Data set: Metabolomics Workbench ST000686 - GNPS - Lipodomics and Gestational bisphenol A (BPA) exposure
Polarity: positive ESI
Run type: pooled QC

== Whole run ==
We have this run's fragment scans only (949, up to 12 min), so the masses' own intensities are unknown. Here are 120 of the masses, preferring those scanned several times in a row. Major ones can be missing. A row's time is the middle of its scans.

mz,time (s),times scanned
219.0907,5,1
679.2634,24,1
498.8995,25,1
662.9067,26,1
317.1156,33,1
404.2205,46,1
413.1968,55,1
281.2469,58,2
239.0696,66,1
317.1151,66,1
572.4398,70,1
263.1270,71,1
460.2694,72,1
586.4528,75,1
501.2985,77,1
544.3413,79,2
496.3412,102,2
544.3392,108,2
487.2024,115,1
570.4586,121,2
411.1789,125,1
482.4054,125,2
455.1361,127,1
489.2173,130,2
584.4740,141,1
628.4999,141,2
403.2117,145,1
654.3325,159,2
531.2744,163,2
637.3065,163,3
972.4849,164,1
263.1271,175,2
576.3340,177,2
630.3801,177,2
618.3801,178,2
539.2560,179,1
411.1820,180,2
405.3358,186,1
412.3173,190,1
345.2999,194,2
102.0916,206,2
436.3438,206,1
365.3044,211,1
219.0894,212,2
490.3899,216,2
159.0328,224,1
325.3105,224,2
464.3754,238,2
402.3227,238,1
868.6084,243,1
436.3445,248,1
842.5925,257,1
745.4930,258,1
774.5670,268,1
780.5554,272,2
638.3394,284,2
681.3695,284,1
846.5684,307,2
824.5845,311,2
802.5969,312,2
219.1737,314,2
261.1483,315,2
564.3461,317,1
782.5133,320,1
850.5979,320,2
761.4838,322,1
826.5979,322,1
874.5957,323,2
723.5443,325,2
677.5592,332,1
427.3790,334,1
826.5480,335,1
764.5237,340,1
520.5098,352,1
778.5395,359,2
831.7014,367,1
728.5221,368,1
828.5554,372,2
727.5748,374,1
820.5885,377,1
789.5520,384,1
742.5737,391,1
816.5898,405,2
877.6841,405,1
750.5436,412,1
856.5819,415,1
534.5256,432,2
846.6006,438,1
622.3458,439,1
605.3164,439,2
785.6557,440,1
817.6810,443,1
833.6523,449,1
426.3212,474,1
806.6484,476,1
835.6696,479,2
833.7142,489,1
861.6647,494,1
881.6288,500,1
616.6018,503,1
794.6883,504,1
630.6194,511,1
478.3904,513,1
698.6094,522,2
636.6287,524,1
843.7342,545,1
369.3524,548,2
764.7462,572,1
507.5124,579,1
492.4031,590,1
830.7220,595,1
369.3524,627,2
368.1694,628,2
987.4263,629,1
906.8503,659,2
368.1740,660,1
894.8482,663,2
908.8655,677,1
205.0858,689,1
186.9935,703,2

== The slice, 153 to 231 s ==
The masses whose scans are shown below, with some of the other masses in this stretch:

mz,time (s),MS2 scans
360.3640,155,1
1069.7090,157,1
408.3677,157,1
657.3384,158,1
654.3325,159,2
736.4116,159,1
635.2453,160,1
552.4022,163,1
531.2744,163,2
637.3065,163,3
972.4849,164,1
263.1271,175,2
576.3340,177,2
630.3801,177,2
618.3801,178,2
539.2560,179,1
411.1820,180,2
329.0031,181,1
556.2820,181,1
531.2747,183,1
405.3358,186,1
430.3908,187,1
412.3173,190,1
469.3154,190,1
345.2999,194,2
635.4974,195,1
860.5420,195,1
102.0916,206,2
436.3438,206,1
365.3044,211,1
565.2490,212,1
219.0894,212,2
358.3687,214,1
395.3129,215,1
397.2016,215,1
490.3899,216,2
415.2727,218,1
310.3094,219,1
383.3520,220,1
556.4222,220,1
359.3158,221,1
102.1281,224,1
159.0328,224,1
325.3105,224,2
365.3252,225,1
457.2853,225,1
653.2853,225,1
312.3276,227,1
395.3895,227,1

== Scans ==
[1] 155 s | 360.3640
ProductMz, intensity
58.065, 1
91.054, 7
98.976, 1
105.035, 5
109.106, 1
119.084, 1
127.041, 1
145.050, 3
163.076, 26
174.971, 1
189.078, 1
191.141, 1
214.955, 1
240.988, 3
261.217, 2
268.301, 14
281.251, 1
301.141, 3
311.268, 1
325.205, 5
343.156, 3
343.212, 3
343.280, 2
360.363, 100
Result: Composition C25H46N+; not identified further.

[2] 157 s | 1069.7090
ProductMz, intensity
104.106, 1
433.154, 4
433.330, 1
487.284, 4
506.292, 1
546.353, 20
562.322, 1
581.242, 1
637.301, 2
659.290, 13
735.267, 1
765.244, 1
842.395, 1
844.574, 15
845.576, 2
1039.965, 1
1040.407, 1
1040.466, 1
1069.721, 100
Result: Composition C52H108N2NaO14P2+; not identified further. This ion alone may not settle the call.

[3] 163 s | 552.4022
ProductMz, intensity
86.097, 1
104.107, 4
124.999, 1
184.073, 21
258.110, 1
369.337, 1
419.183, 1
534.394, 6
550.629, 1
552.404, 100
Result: LPC 20:0, C28H58NO7P, [M+H]+; lysophosphatidylcholine by its class-specific fragments.
Peak assignments:
104.107: C5H14NO+
184.073: C5H15NO4P+
369.337: C23H45O3+
534.394: C28H57NO6P+
552.404: C28H59NO7P+ (precursor)

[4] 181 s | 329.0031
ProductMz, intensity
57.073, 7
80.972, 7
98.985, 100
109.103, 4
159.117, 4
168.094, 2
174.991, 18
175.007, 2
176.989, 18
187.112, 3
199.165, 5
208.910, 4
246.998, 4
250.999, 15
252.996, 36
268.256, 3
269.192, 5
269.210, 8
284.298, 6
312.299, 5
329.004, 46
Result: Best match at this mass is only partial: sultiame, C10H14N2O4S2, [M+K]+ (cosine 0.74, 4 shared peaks).

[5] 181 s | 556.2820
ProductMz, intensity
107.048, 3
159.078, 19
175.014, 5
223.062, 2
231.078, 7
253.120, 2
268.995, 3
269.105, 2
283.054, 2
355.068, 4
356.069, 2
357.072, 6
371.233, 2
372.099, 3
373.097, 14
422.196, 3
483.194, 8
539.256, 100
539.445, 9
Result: Ranked ion formulas (unconfirmed): C33H38N3O5+, score 0.24. Neutral losses: NH3 to 539.256.

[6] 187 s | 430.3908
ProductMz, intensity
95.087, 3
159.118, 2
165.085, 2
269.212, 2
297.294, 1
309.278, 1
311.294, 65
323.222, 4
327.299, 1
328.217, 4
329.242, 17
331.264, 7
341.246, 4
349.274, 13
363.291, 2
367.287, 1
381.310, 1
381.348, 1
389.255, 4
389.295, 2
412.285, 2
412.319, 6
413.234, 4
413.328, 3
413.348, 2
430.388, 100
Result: Tentative composition C25H52NO4+.
Peak assignments:
311.294: C20H39O2+
430.388: C25H52NO4+ (precursor)

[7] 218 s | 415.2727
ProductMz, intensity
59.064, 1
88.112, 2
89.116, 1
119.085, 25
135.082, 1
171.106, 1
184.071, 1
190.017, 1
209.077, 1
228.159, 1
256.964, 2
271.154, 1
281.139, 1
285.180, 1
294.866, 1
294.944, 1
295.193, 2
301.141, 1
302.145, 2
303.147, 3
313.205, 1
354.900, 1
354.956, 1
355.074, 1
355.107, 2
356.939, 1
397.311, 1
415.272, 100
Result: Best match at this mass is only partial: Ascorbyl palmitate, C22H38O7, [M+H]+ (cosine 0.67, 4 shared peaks). Fragments with one fitting formula: 88.112 C5H14N+.

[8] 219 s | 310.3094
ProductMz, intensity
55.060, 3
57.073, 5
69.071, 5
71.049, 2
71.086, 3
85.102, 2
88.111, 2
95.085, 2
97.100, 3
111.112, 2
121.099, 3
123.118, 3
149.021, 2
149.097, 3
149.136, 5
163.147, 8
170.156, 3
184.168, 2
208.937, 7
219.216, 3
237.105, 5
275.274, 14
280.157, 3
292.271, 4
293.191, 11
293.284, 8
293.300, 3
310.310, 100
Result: Likely the lipid FA 20:1 amide (C20H39NO, [M+H]+).

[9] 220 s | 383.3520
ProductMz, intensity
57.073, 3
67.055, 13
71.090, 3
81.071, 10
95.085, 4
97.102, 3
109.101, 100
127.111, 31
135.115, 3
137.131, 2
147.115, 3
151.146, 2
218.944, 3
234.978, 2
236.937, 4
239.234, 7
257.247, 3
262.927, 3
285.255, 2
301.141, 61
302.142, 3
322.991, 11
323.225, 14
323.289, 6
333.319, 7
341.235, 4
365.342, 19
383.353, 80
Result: Tentative composition C24H47O3+.
Peak assignments:
67.055: C5H7+
81.071: C6H9+
109.101: C8H13+
127.111: C8H15O+
365.342: C24H45O2+
383.353: C24H47O3+ (precursor)
Chance of each structure for C24H46O3 [M+H]+:
CCC=CCC(O)CCOC(=O)CCCCCCCCCCCCCCC (in silico) 0.04
4-(oxolan-2-yl)butan-2-yl hexadecanoate, CCCCCCCCCCCCCCCC(=O)OC(C)CCC1CCCO1 0.04
CCCCCCCCCCCCCCCC(=O)OC1CCC(C)OC1(C)C (in silico) 0.03
other 0.89

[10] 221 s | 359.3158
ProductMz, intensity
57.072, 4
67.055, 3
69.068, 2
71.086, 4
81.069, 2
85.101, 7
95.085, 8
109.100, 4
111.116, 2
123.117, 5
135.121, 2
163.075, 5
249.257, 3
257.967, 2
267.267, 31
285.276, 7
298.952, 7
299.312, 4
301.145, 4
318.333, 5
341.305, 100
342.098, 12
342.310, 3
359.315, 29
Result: Composition C21H43O4+; not identified further. Likely class: Glycerolipids.
Peak assignments:
71.086: C5H11+
85.101: C6H13+
95.085: C7H11+
123.117: C9H15+
267.267: C18H35O+
341.305: C21H41O3+
359.315: C21H43O4+ (precursor)

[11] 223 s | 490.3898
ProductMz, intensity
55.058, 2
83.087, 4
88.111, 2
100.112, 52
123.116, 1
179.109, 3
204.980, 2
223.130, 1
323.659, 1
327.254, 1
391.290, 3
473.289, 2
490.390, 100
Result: Ion C30H52NO4+, likely [M+H]+ of C30H51NO4; structure open.
Peak assignments:
83.087: C6H11+
100.112: C6H14N+
490.390: C30H52NO4+ (precursor)

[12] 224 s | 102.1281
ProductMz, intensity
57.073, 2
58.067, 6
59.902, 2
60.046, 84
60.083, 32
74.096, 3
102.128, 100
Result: Tentative composition C6H16N+.

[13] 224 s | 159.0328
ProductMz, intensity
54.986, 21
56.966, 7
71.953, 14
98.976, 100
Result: Likely inorganic or metal-containing ion.

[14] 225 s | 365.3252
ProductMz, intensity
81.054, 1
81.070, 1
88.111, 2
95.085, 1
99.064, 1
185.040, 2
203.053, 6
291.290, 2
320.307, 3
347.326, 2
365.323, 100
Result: Fragments with one fitting formula: 88.111 C5H14N+, 81.070 C6H9+.

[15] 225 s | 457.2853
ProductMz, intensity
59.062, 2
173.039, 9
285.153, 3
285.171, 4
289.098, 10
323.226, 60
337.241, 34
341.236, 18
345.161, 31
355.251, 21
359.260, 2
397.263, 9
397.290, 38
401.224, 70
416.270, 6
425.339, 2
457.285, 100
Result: Ranked ion formulas (unconfirmed): C30H37N2O2+, score 0.34. Neutral losses: C4H8 to 401.224, C2H4O2 to 397.263.

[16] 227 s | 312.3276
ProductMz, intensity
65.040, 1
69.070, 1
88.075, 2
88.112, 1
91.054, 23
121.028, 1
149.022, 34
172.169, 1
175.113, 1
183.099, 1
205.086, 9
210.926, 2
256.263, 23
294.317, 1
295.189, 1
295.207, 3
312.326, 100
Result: Tentative composition C20H42NO+.

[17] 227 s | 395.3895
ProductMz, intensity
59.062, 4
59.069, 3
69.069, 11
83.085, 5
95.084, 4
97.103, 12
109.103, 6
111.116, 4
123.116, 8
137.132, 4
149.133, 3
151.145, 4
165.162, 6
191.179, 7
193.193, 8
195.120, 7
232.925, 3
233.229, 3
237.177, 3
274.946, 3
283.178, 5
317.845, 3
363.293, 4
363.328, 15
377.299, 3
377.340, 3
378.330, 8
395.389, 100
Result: Tentative composition C26H51O2+.

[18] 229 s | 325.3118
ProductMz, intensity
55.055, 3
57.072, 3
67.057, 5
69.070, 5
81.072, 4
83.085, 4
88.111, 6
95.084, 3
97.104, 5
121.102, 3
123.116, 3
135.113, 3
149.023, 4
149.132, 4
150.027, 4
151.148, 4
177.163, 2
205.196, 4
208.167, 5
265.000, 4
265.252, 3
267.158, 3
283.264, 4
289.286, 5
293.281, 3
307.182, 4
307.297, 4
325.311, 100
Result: Tentative composition C21H41O2+.

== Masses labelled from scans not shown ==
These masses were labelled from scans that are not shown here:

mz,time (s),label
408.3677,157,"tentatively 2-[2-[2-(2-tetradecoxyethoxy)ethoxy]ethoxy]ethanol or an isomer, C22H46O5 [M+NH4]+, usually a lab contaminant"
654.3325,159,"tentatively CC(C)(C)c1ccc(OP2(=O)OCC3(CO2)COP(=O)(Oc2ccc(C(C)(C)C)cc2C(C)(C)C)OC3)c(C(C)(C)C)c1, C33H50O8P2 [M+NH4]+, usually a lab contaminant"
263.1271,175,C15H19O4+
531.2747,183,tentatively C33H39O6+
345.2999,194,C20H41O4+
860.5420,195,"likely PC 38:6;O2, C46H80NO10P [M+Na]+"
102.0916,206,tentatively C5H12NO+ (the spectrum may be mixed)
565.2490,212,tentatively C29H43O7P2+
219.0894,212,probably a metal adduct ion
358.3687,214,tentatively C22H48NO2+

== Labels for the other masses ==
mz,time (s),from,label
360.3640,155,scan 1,probably C25H46N+
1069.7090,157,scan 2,probably C52H108N2NaO14P2+
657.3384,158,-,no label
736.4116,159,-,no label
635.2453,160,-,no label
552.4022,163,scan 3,"LPC 20:0, C28H58NO7P [M+H]+"
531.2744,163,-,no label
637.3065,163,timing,"probably [M+H]+ of the molecule that gives 654.3325 (C33H50O8P2), usually a lab contaminant"
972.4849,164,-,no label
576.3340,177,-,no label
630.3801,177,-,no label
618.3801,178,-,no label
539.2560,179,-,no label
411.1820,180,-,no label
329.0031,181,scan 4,no label
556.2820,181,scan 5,no label
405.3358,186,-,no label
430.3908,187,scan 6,tentatively C25H52NO4+
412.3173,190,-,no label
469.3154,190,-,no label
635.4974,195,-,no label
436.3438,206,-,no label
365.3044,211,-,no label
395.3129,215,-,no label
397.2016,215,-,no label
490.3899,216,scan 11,probably C30H51NO4 [M+H]+
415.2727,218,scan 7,no label
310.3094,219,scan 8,"likely FA 20:1 amide, C20H39NO [M+H]+"
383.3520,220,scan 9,tentatively C24H47O3+
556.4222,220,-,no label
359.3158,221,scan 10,C21H43O4+
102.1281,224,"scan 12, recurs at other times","tentatively C6H16N+ (perhaps background, or a peak's tail)"
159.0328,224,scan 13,probably an inorganic or metal-containing ion
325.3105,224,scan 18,tentatively C21H41O2+
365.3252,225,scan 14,no label
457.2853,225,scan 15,no label
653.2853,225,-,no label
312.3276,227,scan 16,tentatively C20H42NO+
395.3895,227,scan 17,tentatively C26H51O2+

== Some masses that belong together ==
- At 159 s, 2 masses probably come from one molecule, tentatively CC(C)(C)c1ccc(OP2(=O)OCC3(CO2)COP(=O)(Oc2ccc(C(C)(C)C)cc2C(C)(C)C)OC3)c(C(C)(C)C)c1 (C33H50O8P2), usually a lab contaminant: 654.3325 [M+NH4]+ and 637.3065 [M+H]+.